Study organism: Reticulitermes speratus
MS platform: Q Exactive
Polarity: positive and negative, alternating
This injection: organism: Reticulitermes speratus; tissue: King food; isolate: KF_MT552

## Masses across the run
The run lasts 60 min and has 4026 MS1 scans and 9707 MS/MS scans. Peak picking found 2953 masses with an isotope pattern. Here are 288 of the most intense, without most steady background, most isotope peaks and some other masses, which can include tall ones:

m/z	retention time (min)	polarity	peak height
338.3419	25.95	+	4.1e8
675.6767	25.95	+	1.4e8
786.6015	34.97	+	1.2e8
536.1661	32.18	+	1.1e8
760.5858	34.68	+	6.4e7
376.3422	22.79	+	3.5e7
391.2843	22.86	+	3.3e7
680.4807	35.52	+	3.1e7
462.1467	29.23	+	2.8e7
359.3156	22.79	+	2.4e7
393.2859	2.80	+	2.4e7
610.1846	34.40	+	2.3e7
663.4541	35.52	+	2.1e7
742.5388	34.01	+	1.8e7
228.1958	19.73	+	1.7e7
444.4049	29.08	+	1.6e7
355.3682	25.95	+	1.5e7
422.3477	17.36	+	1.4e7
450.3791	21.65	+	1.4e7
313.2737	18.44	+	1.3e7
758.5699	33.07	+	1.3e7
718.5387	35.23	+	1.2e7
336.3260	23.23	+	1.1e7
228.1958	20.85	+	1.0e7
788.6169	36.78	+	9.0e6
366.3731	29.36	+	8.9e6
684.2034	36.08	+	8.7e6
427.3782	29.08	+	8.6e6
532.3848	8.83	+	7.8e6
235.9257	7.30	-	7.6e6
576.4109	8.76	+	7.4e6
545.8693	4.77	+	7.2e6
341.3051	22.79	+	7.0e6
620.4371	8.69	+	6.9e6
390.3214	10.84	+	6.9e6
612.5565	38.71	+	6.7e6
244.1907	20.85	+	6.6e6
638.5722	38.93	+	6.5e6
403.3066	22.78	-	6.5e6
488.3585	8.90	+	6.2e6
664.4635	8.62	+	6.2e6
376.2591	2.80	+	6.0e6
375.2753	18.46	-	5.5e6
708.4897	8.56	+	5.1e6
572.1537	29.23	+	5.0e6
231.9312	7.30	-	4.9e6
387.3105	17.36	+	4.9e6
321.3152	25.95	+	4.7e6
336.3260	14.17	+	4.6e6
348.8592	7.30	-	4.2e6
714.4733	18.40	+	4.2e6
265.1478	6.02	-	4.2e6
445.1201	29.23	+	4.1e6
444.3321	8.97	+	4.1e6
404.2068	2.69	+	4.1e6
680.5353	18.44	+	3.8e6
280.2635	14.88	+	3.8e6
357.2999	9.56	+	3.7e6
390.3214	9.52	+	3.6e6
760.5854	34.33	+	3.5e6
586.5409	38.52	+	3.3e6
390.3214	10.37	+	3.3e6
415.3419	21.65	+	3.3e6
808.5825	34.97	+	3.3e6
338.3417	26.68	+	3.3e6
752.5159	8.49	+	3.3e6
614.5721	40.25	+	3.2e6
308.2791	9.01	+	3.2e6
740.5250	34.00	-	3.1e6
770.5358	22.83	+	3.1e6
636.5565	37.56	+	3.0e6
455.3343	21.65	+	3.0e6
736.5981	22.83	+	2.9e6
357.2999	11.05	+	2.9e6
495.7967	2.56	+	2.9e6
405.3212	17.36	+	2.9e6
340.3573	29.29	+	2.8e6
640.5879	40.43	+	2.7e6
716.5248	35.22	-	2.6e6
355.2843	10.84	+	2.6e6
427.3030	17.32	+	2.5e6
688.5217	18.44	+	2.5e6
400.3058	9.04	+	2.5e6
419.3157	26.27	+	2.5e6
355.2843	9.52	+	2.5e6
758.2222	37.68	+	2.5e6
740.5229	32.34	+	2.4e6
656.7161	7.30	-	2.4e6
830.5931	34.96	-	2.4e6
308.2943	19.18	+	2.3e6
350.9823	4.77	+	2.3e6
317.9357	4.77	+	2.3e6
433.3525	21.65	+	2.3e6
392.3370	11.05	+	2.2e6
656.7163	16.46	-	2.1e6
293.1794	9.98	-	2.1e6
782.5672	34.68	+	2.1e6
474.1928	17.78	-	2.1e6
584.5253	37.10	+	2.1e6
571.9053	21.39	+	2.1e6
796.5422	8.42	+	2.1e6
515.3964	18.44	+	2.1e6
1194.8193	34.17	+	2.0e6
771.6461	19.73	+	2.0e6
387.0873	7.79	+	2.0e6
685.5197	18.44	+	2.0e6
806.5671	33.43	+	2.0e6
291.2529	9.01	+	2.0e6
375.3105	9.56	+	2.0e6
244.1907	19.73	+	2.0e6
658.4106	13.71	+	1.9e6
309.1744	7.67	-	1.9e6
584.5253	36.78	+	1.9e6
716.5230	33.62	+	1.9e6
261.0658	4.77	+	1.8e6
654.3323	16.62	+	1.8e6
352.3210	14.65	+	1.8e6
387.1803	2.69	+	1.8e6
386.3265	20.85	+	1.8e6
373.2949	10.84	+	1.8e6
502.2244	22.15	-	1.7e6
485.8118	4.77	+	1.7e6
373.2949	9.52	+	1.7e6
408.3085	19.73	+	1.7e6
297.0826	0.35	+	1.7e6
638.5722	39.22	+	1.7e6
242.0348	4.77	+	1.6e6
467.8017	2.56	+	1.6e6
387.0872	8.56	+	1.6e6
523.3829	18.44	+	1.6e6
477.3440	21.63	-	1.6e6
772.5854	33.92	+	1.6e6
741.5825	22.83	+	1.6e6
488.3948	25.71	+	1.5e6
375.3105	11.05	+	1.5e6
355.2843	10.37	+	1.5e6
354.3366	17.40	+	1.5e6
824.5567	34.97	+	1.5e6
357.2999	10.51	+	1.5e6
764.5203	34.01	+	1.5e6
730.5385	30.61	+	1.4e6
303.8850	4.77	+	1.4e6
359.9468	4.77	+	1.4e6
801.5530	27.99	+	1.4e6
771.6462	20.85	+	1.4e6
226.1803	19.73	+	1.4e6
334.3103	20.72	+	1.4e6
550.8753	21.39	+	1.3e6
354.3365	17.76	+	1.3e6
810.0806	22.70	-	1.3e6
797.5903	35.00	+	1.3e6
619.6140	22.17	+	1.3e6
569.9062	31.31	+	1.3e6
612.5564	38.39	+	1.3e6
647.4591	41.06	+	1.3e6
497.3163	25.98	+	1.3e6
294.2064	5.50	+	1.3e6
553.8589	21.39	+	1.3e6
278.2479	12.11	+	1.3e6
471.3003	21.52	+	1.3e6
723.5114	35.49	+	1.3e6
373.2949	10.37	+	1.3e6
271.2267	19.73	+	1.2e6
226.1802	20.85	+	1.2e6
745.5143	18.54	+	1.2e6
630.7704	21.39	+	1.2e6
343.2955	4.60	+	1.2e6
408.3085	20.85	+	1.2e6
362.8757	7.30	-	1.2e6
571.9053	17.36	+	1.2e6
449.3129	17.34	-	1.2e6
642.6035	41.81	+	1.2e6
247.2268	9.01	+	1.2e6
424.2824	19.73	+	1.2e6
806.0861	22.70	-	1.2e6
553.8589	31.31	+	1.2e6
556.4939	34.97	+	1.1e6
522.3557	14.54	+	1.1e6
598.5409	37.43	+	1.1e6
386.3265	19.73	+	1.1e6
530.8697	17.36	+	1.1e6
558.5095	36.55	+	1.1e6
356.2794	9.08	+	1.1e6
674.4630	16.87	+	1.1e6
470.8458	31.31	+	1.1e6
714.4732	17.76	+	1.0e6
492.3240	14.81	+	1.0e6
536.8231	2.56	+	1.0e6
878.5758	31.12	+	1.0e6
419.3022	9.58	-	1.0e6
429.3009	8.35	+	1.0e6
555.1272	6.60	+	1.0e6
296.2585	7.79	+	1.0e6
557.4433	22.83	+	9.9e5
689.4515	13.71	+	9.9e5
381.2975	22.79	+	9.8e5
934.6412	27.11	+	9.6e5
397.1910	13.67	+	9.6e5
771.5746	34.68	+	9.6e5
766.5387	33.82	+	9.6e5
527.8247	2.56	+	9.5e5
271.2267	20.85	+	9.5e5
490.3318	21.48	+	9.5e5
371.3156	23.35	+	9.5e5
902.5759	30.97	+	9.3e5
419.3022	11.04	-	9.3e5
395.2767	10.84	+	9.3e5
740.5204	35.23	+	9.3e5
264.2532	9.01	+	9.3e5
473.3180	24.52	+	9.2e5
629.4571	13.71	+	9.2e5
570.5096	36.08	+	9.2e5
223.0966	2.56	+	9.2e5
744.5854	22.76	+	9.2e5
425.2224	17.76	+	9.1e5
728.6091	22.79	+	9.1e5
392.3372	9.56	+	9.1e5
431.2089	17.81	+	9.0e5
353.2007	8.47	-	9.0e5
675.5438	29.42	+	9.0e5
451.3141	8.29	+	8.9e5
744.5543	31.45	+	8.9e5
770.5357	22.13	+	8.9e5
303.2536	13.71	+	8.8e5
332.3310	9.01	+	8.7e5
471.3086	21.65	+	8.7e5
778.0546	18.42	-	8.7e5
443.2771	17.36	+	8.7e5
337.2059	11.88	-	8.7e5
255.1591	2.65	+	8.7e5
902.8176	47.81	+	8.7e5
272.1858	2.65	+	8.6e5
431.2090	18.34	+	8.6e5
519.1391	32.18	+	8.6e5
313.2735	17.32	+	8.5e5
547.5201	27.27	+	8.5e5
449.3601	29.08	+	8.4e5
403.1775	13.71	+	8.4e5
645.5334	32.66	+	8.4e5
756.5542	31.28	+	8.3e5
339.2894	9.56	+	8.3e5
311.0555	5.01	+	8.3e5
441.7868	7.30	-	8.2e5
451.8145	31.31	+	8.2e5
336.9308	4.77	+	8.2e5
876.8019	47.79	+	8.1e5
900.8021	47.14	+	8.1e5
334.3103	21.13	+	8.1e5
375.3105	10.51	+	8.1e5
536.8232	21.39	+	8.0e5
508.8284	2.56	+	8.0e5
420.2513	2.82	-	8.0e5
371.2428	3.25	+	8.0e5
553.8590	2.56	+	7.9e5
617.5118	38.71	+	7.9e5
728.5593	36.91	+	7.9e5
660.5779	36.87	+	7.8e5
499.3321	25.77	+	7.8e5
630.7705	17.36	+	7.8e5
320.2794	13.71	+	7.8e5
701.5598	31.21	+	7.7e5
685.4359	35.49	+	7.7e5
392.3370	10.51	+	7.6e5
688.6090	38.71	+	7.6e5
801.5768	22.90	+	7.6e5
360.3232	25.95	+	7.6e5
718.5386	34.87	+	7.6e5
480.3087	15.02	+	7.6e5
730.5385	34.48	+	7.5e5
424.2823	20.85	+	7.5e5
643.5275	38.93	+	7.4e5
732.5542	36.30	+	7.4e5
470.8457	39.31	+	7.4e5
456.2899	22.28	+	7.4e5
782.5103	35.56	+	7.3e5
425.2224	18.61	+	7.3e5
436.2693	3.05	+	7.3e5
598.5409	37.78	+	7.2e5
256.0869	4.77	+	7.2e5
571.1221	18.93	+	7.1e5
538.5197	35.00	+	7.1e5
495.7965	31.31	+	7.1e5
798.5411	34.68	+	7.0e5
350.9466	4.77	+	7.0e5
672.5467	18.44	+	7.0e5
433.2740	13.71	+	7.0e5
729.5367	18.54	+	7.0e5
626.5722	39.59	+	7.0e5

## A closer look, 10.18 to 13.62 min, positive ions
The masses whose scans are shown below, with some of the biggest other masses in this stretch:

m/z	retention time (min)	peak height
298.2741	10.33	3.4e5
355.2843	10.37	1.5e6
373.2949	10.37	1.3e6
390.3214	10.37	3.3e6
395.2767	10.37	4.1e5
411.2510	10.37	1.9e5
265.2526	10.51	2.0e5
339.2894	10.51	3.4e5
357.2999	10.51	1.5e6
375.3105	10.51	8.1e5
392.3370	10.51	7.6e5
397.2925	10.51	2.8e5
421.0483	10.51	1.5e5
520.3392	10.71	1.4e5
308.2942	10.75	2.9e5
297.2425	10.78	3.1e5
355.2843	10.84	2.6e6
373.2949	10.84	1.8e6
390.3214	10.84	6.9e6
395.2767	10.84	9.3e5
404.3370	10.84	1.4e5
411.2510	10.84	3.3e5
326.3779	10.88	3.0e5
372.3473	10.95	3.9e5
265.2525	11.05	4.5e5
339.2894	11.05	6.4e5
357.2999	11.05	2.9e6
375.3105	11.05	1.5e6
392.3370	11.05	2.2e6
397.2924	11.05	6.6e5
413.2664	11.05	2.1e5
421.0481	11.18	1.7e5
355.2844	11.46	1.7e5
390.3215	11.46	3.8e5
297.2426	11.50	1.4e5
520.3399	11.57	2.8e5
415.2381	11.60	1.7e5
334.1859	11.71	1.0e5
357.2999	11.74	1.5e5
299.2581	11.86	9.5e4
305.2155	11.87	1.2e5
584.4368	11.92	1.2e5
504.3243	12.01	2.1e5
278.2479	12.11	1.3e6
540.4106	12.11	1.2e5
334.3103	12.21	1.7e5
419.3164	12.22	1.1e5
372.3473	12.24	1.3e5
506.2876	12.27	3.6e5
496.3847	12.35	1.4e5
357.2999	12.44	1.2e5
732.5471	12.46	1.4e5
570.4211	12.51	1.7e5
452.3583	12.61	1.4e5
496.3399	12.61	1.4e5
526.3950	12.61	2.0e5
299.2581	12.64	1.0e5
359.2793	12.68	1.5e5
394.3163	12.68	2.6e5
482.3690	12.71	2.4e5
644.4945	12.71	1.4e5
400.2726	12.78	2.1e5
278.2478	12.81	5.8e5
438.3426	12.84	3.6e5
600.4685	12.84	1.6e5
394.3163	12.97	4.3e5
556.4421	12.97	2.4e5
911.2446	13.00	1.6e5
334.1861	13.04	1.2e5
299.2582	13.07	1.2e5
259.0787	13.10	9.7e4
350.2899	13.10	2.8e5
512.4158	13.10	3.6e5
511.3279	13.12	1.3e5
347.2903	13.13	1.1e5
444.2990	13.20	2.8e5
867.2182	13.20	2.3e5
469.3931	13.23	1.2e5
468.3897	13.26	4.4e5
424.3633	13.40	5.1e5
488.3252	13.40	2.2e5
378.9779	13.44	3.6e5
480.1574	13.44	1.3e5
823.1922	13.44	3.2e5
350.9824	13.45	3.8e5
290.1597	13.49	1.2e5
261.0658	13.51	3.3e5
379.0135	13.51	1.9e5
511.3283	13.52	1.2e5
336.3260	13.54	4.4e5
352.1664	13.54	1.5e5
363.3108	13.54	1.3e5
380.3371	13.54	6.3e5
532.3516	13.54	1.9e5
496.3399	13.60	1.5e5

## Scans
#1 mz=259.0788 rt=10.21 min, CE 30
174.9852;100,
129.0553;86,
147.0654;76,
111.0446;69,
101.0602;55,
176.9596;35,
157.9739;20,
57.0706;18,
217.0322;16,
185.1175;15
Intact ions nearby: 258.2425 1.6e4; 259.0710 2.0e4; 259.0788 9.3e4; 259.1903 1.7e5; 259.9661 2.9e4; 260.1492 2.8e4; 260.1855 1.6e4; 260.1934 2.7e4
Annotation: Tentative formulas, best first: C9H16NaO7+ 0.19. The spectrum may be mixed.

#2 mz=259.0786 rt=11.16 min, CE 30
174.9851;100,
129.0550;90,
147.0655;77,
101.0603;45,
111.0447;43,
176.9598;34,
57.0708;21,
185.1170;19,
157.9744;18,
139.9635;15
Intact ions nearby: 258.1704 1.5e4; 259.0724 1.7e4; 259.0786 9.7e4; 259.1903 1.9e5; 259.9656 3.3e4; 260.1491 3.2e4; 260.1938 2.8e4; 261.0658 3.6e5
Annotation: Tentative formulas, best first: C9H16NaO7+ 0.12. The spectrum may be mixed.

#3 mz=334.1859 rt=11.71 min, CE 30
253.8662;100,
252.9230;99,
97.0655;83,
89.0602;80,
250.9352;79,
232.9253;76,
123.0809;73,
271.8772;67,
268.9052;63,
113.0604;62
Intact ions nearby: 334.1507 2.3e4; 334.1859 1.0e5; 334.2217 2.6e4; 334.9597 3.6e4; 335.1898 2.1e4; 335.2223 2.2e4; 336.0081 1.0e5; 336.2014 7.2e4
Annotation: Tentative composition C15H28NO7+. The call may need more than this one scan. Estimated probability 0.83.
Annotated peaks: 89.0602 C4H9O2+; 97.0655 C6H9O+; 113.0604 C6H9O2+; 123.0809 C8H11O+

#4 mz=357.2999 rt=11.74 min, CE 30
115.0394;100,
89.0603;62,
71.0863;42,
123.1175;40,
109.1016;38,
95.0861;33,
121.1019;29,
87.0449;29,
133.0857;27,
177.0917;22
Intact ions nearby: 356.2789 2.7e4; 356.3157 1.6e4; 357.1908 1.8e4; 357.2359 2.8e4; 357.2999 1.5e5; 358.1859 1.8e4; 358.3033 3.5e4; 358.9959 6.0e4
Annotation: C21H41O4+; most likely C21H40O4 as [M+H]+. No structure assigned. Estimated probability 0.97. Likely class: Fatty Acyls.
Annotated peaks: 71.0863 C5H11+; 87.0449 C4H7O2+; 95.0861 C7H11+; 109.1016 C8H13+; 115.0394 C5H7O3+; 121.1019 C9H13+; 123.1175 C9H15+
Possible structures for C21H40O4 [M+H]+ (probability): 0.13 5-hexadecoxy-5-oxopentanoic acid, CCCCCCCCCCCCCCCCOC(=O)CCCC(=O)O; 0.87 not listed

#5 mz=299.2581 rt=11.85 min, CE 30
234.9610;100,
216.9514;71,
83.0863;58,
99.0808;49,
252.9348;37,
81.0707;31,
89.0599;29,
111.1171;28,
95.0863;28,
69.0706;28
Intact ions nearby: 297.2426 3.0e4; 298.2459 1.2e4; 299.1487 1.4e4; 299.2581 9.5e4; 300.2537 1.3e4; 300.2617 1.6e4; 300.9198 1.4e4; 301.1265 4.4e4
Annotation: Tentative composition C18H35O3+. Some main peaks are unassigned, so the spectrum may be mixed.

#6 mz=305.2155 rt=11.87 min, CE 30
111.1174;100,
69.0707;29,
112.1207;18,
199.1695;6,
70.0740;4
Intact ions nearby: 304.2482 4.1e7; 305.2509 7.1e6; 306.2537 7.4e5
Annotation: Tentative formulas, best first: C16H33O3S+ 0.14. The spectrum may be mixed.

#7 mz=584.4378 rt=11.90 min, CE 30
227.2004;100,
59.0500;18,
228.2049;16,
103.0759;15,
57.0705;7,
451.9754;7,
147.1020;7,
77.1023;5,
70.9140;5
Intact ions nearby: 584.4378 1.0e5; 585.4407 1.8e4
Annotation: Likely CCCCCCCCCCCC(=O)OCCOCCOCCOCCOCCOCCOCCOCCOC or a close isomer (C29H58O10, [M+NH4]+). Estimated probability 0.72. Likely class: Fatty Acyls.
Annotated peaks: 57.0705 C4H9+; 59.0500 C3H7O+; 103.0759 C5H11O2+; 147.1020 C7H15O3+; 227.2004 C14H27O2+

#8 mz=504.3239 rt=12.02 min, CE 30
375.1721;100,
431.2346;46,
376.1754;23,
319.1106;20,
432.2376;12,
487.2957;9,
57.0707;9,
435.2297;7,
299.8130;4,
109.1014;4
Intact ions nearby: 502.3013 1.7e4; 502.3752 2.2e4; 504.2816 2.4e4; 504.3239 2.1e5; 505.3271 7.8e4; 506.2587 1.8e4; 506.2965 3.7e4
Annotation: Tentatively CC(C)(C)c1cc2c(c(C(C)(C)C)c1)OP(=O)(O)Oc1c(cc(C(C)(C)C)cc1C(C)(C)C)C2 (C29H43O4P, [M+NH4]+). Estimated probability 0.59.
Annotated peaks: 57.0707 C4H9+; 319.1106 C17H20O4P+; 375.1721 C21H28O4P+; 431.2346 C25H36O4P+
Possible structures for C29H43O4P [M+NH4]+ (probability): 0.59 CC(C)(C)c1cc2c(c(C(C)(C)C)c1)OP(=O)(O)Oc1c(cc(C(C)(C)C)cc1C(C)(C)C)C2; 0.41 not listed

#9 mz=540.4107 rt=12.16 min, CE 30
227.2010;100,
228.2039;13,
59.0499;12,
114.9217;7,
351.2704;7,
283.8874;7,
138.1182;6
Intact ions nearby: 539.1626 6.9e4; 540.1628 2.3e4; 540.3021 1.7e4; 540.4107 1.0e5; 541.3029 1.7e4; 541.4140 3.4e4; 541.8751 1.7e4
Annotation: Tentative formulas, best first: C27H58NO9+ 0.26.

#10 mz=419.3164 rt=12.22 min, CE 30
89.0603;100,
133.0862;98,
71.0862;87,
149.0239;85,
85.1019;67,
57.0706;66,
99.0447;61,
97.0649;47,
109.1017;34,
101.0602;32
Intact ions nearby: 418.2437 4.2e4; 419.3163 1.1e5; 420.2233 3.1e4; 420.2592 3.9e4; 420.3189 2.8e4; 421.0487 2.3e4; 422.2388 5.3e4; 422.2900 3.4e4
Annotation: Tentative composition C26H43O4+. Estimated probability 0.72. Likely class: Benzene and substituted derivatives.
Annotated peaks: 57.0706 C4H9+; 71.0862 C5H11+; 85.1019 C6H13+; 97.0649 C6H9O+; 99.0447 C5H7O2+; 101.0602 C5H9O2+; 109.1017 C8H13+; 149.0239 C8H5O3+

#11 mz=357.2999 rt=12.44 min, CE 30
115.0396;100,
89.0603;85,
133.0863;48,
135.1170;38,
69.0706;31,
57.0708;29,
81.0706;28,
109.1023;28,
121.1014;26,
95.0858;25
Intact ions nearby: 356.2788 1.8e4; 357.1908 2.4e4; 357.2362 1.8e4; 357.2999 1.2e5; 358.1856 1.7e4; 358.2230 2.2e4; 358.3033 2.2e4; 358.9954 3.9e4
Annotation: C21H41O4+; most likely C21H40O4 as [M+H]+. No structure assigned. Estimated probability 0.94.
Annotated peaks: 57.0708 C4H9+; 69.0706 C5H9+; 81.0706 C6H9+; 95.0858 C7H11+; 109.1023 C8H13+; 115.0396 C5H7O3+; 121.1014 C9H13+; 135.1170 C10H15+

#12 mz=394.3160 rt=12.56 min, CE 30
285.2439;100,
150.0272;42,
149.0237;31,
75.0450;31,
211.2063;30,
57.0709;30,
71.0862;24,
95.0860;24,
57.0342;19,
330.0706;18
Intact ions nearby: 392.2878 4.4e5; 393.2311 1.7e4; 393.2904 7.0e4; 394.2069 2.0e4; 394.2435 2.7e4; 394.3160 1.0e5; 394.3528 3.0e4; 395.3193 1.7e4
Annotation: Tentative composition C20H44NO6+. Estimated probability 0.51.
Annotated peaks: 57.0342 C3H5O+; 57.0709 C4H9+; 71.0862 C5H11+; 75.0450 C3H7O2+; 95.0860 C7H11+; 211.2063 C14H27O+; 285.2439 C17H33O3+
Possible structures for C20H40O6 [M+NH4]+ (probability): 0.29 [3-(2,3-dihydroxypropoxy)-2-hydroxypropyl] tetradecanoate, CCCCCCCCCCCCCC(=O)OCC(O)COCC(O)CO; 0.71 not listed

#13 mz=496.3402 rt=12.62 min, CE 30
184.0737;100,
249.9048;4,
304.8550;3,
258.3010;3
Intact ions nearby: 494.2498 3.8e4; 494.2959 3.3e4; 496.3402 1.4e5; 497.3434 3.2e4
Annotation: The ion is C24H51NO7P+. Estimated probability 0.96. Likely class: Glycerophospholipids.
Annotated peaks: 184.0737 C5H15NO4P+

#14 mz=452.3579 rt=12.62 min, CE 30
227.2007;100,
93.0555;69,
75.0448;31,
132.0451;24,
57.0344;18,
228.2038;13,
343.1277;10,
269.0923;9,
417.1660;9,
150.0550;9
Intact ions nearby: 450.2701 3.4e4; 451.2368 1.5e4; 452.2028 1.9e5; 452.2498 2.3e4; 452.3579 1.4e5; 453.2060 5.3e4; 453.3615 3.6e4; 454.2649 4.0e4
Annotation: Unassigned. The spectrum may be mixed.

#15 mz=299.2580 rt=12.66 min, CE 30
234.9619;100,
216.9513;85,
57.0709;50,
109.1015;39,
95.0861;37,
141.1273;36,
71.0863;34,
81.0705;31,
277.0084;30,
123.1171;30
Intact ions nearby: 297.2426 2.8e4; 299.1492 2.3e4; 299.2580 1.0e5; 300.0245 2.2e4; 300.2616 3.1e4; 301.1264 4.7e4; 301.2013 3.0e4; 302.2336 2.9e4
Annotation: Tentative composition C18H35O3+. Estimated probability 0.70.
Annotated peaks: 57.0709 C4H9+; 71.0863 C5H11+; 81.0705 C6H9+; 95.0861 C7H11+; 109.1015 C8H13+; 123.1171 C9H15+; 141.1273 C9H17O+
Possible structures for C18H34O3 [M+H]+ (probability): 0.23 FA 18:1+1O, CCCCCCCCC1OC1CCCCCCCC(=O)O; 0.06 10-Oxooctadecanoic acid, CCCCCCCCC(=O)CCCCCCCCC(=O)O; 0.71 not listed

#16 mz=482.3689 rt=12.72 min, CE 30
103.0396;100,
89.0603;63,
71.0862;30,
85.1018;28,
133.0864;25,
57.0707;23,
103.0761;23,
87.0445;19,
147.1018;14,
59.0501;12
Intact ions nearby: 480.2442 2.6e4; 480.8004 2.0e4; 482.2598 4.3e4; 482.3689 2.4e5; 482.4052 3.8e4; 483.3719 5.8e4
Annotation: C24H52NO8+; most likely C24H48O8 as [M+NH4]+. No structure assigned. Estimated probability 0.97.
Annotated peaks: 57.0707 C4H9+; 59.0501 C3H7O+; 71.0862 C5H11+; 85.1018 C6H13+; 87.0445 C4H7O2+; 89.0603 C4H9O2+; 103.0396 C4H7O3+; 103.0761 C5H11O2+; 133.0864 C6H13O3+; 147.1018 C7H15O3+
Possible structures for C24H48O8 [M+NH4]+ (probability): 0.24 3,6,9,12,15,18-Hexaoxatriacontanoic acid, CCCCCCCCCCCCOCCOCCOCCOCCOCCOCC(=O)O; 0.07 CCCCCCCCOCCOCCOCCOCCOCCOCC(=O)OC(C)(C)C; 0.69 not listed

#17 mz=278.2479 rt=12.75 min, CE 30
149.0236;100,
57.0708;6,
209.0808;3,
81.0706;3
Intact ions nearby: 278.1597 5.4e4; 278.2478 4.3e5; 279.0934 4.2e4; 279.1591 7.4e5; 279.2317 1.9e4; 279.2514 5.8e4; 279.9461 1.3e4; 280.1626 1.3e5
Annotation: Tentative composition C18H32NO+. The call may need more than this one scan. Some main peaks are unassigned, so the spectrum may be mixed.

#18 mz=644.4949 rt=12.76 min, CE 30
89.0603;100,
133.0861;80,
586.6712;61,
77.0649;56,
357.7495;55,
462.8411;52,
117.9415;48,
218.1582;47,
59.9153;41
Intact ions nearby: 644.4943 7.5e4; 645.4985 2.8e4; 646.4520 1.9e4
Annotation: C32H70NO11+; most likely C32H66O11 as [M+NH4]+. No structure assigned. Some main peaks are unassigned, so the spectrum may be mixed.

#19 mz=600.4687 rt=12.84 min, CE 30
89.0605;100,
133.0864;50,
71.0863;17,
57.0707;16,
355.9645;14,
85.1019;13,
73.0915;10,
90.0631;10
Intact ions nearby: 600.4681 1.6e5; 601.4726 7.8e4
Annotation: [M+NH4]+ of C30H62O10: Polidocanol, CCCCCCCCCCCCOCCOCCOCCOCCOCCOCCOCCOCCOCCO, or an isomer much like it. Estimated probability 0.91. Likely class: Organooxygen compounds.
Annotated peaks: 57.0707 C4H9+; 71.0863 C5H11+; 85.1019 C6H13+; 89.0605 C4H9O2+; 133.0864 C6H13O3+

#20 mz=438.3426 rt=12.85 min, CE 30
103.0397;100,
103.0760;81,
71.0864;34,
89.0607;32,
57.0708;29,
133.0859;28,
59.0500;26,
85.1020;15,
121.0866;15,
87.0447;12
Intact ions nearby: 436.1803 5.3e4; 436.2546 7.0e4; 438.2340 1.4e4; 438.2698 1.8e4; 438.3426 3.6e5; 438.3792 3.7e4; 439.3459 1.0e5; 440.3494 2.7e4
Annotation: C22H48NO7+; most likely C22H44O7 as [M+NH4]+. No structure assigned. Estimated probability 0.94.
Annotated peaks: 57.0708 C4H9+; 59.0500 C3H7O+; 71.0864 C5H11+; 85.1020 C6H13+; 87.0447 C4H7O2+; 89.0607 C4H9O2+; 103.0397 C4H7O3+; 103.0760 C5H11O2+; 121.0866 C5H13O3+; 133.0859 C6H13O3+
Possible structures for C22H44O7 [M+NH4]+ (probability): 0.49 3,6,9,12,15-Pentaoxaheptacosanoicacid, CCCCCCCCCCCCOCCOCCOCCOCCOCC(=O)O; 0.51 not listed

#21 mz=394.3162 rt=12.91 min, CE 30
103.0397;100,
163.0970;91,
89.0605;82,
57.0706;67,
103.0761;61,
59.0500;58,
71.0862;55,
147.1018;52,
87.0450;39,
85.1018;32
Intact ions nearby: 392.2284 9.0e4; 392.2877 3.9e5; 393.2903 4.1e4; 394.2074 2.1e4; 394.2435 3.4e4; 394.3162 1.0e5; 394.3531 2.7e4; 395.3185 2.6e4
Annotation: C20H44NO6+; most likely C20H40O6 as [M+NH4]+. No structure assigned. Estimated probability 0.92.
Annotated peaks: 57.0706 C4H9+; 59.0500 C3H7O+; 71.0862 C5H11+; 85.1018 C6H13+; 87.0450 C4H7O2+; 89.0605 C4H9O2+; 103.0397 C4H7O3+; 103.0761 C5H11O2+; 147.1018 C7H15O3+; 163.0970 C7H15O4+
Possible structures for C20H40O6 [M+NH4]+ (probability): 0.44 2-[2-[2-(2-dodecoxyethoxy)ethoxy]ethoxy]acetic acid, CCCCCCCCCCCCOCCOCCOCCOCC(=O)O; 0.56 not listed

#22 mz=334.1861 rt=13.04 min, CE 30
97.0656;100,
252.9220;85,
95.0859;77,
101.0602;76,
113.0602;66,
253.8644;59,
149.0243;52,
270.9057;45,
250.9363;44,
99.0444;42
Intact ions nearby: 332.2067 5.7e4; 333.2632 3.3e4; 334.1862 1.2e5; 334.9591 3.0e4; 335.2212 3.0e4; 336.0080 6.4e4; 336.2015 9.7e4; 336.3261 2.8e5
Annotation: No annotation.

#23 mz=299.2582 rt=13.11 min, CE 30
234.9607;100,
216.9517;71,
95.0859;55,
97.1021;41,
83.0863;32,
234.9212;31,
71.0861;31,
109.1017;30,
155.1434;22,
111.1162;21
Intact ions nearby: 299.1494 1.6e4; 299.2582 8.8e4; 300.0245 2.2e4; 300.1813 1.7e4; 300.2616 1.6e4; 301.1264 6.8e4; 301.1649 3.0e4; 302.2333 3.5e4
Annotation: The ion is C18H35O3+. Some main peaks are unassigned, so the spectrum may be mixed.

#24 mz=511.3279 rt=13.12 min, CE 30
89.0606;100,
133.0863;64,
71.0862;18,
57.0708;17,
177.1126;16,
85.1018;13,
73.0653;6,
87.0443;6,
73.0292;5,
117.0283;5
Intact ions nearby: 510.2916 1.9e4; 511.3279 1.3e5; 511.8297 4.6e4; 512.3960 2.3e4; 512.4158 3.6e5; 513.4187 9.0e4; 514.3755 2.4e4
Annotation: Unknown.

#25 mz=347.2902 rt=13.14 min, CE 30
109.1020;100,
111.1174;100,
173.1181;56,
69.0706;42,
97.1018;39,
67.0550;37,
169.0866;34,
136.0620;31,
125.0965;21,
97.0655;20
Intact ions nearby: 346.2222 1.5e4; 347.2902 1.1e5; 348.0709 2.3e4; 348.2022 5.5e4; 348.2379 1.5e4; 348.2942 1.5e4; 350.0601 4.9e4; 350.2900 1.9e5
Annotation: No confident match or formula.

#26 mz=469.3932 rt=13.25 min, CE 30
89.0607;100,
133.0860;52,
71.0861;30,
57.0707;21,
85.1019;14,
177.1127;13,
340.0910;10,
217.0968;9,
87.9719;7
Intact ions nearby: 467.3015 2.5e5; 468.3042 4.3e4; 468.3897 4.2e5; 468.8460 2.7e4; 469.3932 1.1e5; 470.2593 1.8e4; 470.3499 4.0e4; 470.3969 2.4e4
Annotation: [M+NH4]+ of C24H50O7; a weak lead is Hexaethylene glycol monododecyl ether, CCCCCCCCCCCCOCCOCCOCCOCCOCCOCCO or something close to it. Estimated probability 0.52. Likely class: Organooxygen compounds. What was isolated is the M+1 isotope of that ion.

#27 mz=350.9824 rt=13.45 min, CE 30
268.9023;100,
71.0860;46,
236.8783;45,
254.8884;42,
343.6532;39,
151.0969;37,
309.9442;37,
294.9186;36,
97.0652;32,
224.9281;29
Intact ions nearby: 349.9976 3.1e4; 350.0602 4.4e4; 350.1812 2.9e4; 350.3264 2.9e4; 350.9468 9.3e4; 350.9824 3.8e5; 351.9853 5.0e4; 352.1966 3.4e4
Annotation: Likely inorganic or metal-containing ion. Estimated probability 0.80.

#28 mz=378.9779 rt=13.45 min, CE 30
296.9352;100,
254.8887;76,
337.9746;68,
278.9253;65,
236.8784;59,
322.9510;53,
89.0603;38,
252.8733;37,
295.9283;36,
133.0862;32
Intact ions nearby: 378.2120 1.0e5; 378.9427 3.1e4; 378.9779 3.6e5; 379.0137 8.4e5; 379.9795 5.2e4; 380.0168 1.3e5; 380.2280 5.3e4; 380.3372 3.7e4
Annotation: Likely inorganic or metal-containing ion. Estimated probability 0.80. The spectrum may be mixed.

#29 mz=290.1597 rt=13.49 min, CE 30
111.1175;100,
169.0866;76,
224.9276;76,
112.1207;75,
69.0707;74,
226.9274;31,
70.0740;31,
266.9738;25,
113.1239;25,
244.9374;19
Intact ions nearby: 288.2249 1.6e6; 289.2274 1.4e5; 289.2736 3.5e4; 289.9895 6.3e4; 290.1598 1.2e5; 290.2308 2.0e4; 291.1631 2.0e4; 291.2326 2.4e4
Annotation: Tentative composition C13H24NO6+. Estimated probability 0.64.
Annotated peaks: 69.0707 C5H9+; 111.1175 C8H15+; 169.0866 C9H13O3+

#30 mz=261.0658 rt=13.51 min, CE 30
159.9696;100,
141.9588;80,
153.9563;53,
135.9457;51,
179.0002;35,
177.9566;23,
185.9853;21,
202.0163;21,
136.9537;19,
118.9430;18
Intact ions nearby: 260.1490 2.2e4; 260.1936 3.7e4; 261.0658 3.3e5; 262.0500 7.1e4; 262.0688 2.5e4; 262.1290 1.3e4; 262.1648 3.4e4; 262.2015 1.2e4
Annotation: Probably not a sample metabolite as such: iron adduct ion, FeC9H19NO4+. Estimated probability 0.83.

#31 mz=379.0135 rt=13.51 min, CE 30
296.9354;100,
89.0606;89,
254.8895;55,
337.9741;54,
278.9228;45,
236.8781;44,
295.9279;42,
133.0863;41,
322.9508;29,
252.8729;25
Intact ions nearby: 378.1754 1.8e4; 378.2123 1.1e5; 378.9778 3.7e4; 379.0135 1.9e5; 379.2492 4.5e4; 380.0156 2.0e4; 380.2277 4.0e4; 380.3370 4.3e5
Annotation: Likely inorganic or metal-containing ion. Estimated probability 0.80.

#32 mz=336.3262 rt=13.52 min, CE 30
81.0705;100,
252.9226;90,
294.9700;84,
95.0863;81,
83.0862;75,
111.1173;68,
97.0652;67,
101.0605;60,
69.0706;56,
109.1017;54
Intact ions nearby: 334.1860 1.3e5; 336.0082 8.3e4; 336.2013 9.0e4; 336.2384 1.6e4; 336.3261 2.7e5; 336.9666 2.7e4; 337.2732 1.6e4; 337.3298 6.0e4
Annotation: Tentative composition C22H42NO+. Estimated probability 0.74.
Annotated peaks: 69.0706 C5H9+; 81.0705 C6H9+; 83.0862 C6H11+; 95.0863 C7H11+; 97.0652 C6H9O+; 109.1017 C8H13+; 111.1173 C8H15+

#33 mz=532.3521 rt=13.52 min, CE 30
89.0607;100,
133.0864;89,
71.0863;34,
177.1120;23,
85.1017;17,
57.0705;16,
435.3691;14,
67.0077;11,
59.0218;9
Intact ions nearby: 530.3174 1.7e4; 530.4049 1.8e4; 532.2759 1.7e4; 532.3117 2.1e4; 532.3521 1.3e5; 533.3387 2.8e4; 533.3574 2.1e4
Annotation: [M+NH4]+ of C24H50O9S; a weak lead is CCCCCCCCCCCCCCOCCOCCOCCOCCOCCOS(=O)(=O)O or something close to it. Estimated probability 0.67. Likely class: Organic sulfuric acids and derivatives.
Annotated peaks: 57.0705 C4H9+; 71.0863 C5H11+; 85.1017 C6H13+; 89.0607 C4H9O2+; 133.0864 C6H13O3+; 177.1120 C8H17O4+; 435.3691 C24H51O6+

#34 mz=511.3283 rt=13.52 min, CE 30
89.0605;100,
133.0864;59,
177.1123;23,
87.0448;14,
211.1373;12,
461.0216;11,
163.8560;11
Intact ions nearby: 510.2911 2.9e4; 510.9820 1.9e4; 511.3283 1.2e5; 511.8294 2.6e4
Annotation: No annotation.

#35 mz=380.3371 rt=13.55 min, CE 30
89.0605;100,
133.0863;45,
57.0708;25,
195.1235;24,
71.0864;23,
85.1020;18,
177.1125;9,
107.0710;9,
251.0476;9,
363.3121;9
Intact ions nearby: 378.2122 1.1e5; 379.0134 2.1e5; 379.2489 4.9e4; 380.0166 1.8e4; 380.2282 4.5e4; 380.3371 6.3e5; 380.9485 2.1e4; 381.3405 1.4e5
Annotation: Likely 3,6,9,12-Tetraoxatetracosan-1-ol, CCCCCCCCCCCCOCCOCCOCCOCCO or a close isomer (C20H42O5, [M+NH4]+). Estimated probability 0.79. Likely class: Organooxygen compounds.
Annotated peaks: 57.0708 C4H9+; 71.0864 C5H11+; 85.1020 C6H13+; 107.0710 C4H11O3+; 195.1235 C8H19O5+; 363.3121 C20H43O5+

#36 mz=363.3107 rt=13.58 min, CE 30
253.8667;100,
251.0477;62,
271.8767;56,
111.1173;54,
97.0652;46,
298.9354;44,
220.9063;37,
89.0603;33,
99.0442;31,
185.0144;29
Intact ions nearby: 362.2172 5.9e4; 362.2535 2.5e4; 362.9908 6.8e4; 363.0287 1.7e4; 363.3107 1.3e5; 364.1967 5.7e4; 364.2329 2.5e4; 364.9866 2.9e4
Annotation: Comes out with scan 35, and together they fit one molecule, C20H42O5, as [M+NH4]+ there and [M+H]+ here. The ion is then C20H43O5+.

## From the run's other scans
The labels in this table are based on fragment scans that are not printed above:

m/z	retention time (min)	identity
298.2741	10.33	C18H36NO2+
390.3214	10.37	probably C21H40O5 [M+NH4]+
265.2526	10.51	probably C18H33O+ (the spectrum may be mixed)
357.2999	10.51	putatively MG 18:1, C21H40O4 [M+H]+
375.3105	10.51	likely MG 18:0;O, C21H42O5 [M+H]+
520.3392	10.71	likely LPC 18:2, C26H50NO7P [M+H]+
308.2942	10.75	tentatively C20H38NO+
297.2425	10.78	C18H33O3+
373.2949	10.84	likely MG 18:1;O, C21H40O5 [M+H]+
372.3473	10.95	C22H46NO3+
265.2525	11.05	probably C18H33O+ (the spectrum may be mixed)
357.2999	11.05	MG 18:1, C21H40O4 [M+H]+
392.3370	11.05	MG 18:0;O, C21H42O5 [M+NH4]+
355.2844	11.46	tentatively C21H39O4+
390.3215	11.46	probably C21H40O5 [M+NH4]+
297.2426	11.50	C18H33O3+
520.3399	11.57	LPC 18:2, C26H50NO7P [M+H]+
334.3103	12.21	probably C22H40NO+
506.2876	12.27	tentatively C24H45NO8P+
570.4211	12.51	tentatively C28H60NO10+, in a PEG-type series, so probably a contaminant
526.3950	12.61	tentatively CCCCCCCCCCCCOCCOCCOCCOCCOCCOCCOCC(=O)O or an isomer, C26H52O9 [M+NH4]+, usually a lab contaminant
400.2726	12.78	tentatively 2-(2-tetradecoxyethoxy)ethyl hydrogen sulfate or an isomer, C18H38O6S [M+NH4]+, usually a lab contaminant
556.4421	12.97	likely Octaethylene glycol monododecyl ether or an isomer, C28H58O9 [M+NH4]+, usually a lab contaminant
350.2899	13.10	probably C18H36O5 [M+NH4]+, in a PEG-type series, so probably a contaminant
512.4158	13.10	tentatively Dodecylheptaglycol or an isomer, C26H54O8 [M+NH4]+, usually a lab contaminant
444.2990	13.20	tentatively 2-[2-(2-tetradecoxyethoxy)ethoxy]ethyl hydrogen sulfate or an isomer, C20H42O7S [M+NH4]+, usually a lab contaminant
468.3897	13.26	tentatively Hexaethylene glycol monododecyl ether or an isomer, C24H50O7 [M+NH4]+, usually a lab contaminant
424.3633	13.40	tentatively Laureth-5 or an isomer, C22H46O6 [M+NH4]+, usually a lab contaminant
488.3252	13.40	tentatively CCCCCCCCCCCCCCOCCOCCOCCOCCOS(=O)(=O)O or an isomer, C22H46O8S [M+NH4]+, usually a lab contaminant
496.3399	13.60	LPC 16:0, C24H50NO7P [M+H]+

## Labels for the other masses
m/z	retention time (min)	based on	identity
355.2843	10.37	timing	probably [M+H-H2O]+ of the molecule that gives 390.3214 (C21H40O5)
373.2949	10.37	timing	probably [M+H]+ of the molecule that gives 390.3214 (C21H40O5)
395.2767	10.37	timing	probably [M+Na]+ of the molecule that gives 390.3214 (C21H40O5)
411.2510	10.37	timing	probably [M+K]+ of the molecule that gives 390.3214 (C21H40O5)
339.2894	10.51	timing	probably [M+H-H2O]+ of the molecule that gives 357.2999 (putatively MG 18:1)
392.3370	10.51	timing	probably [M+NH4]+ of the molecule that gives 375.3105 (likely MG 18:0;O)
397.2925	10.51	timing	probably [M+Na]+ of the molecule that gives 375.3105 (likely MG 18:0;O)
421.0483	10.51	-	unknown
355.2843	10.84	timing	probably [M+H-H2O]+ of the molecule that gives 373.2949 (likely MG 18:1;O)
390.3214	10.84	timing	probably [M+NH4]+ of the molecule that gives 373.2949 (likely MG 18:1;O)
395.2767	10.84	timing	probably [M+Na]+ of the molecule that gives 373.2949 (likely MG 18:1;O)
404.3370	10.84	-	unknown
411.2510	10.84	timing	probably [M+K]+ of the molecule that gives 373.2949 (likely MG 18:1;O)
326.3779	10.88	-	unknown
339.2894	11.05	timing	probably [M+H-H2O]+ of the molecule that gives 357.2999 (MG 18:1)
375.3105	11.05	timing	probably [M+H]+ of the molecule that gives 392.3370 (MG 18:0;O)
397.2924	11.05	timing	probably [M+Na]+ of the molecule that gives 392.3370 (MG 18:0;O)
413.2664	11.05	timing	probably [M+K]+ of the molecule that gives 392.3370 (MG 18:0;O)
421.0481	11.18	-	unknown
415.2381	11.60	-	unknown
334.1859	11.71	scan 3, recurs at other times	tentatively C15H28NO7+ (perhaps background, or a peak's tail)
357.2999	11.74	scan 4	probably C21H40O4 [M+H]+
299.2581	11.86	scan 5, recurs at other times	tentatively C18H35O3+ (the spectrum may be mixed) (perhaps background, or a peak's tail)
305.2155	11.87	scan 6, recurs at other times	unknown (perhaps background, or a peak's tail)
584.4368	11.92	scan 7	likely CCCCCCCCCCCC(=O)OCCOCCOCCOCCOCCOCCOCCOCCOC or an isomer, C29H58O10 [M+NH4]+, usually a lab contaminant
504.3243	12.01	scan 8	tentatively CC(C)(C)c1cc2c(c(C(C)(C)C)c1)OP(=O)(O)Oc1c(cc(C(C)(C)C)cc1C(C)(C)C)C2, C29H43O4P [M+NH4]+, usually a lab contaminant
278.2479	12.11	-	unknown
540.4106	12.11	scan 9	unknown
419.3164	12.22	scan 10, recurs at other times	tentatively C26H43O4+ (perhaps background, or a peak's tail)
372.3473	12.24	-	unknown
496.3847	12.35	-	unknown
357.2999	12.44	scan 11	probably C21H40O4 [M+H]+
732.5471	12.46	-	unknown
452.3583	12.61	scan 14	unknown
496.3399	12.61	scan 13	C24H51NO7P+
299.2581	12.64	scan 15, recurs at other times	tentatively C18H35O3+ (perhaps background, or a peak's tail)
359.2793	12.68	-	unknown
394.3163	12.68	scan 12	tentatively C20H44NO6+, in a PEG-type series, so probably a contaminant
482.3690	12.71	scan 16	probably C24H48O8 [M+NH4]+, in a PEG-type series, so probably a contaminant
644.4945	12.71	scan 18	probably C32H66O11 [M+NH4]+ (the spectrum may be mixed), in a PEG-type series, so probably a contaminant
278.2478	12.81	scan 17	tentatively C18H32NO+ (the spectrum may be mixed)
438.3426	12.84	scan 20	probably C22H44O7 [M+NH4]+, in a PEG-type series, so probably a contaminant
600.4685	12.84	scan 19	Polidocanol or an isomer, C30H62O10 [M+NH4]+, usually a lab contaminant
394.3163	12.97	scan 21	probably C20H40O6 [M+NH4]+, in a PEG-type series, so probably a contaminant
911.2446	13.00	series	likely a PEG-type polymer or detergent, one of a series with steps of C2H4O
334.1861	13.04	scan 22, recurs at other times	unknown (perhaps background, or a peak's tail)
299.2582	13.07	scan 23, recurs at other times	probably C18H35O3+ (the spectrum may be mixed) (perhaps background, or a peak's tail)
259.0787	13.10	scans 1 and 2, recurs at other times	unknown (perhaps background, or a peak's tail)
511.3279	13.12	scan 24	unknown
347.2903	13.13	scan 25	unknown
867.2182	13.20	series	likely a PEG-type polymer or detergent, one of a series with steps of C2H4O
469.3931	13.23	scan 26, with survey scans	probably an isotope peak of 468.3897
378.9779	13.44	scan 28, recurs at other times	probably an inorganic or metal-containing ion (perhaps background, or a peak's tail)
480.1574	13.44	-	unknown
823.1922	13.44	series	likely a PEG-type polymer or detergent, one of a series with steps of C2H4O
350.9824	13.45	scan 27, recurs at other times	probably an inorganic or metal-containing ion (perhaps background, or a peak's tail)
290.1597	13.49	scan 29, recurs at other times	tentatively C13H24NO6+ (perhaps background, or a peak's tail)
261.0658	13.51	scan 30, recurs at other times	probably an iron adduct ion (perhaps background, or a peak's tail)
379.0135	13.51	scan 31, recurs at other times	probably an inorganic or metal-containing ion (perhaps background, or a peak's tail)
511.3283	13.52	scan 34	unknown
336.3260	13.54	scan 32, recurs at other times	tentatively C22H42NO+ (perhaps background, or a peak's tail)
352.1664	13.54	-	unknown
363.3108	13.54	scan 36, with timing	probably [M+H]+ of the molecule that gives 380.3371 (likely 3,6,9,12-Tetraoxatetracosan-1-ol or an isomer), usually a lab contaminant
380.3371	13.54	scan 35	likely 3,6,9,12-Tetraoxatetracosan-1-ol or an isomer, C20H42O5 [M+NH4]+, usually a lab contaminant
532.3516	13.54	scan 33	tentatively CCCCCCCCCCCCCCOCCOCCOCCOCCOCCOS(=O)(=O)O or an isomer, C24H50O9S [M+NH4]+, usually a lab contaminant

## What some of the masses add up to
- At 10.37 min, 5 masses probably come from one molecule, C21H40O5: 390.3214 [M+NH4]+, 373.2949 [M+H]+, 395.2767 [M+Na]+, 411.2510 [M+K]+ and 355.2843 [M+H-H2O]+.
- At 10.51 min, 2 masses probably come from one molecule, putatively MG 18:1 (C21H40O4): 357.2999 [M+H]+ and 339.2894 [M+H-H2O]+.
- At 10.51 min, 3 masses probably come from one molecule, likely MG 18:0;O (C21H42O5): 375.3105 [M+H]+, 397.2925 [M+Na]+ and 392.3370 [M+NH4]+.
- At 10.84 min, 5 masses probably come from one molecule, likely MG 18:1;O (C21H40O5): 373.2949 [M+H]+, 395.2767 [M+Na]+, 390.3214 [M+NH4]+, 411.2510 [M+K]+ and 355.2843 [M+H-H2O]+.
- At 11.05 min, 2 masses probably come from one molecule, MG 18:1 (C21H40O4): 357.2999 [M+H]+ and 339.2894 [M+H-H2O]+.
- At 11.05 min, 4 masses probably come from one molecule, MG 18:0;O (C21H42O5): 392.3370 [M+NH4]+, 375.3105 [M+H]+, 397.2924 [M+Na]+ and 413.2664 [M+K]+.
- At 13.54 min, 2 masses probably come from one molecule, likely 3,6,9,12-Tetraoxatetracosan-1-ol or an isomer (C20H42O5), usually a lab contaminant: 380.3371 [M+NH4]+ and 363.3108 [M+H]+.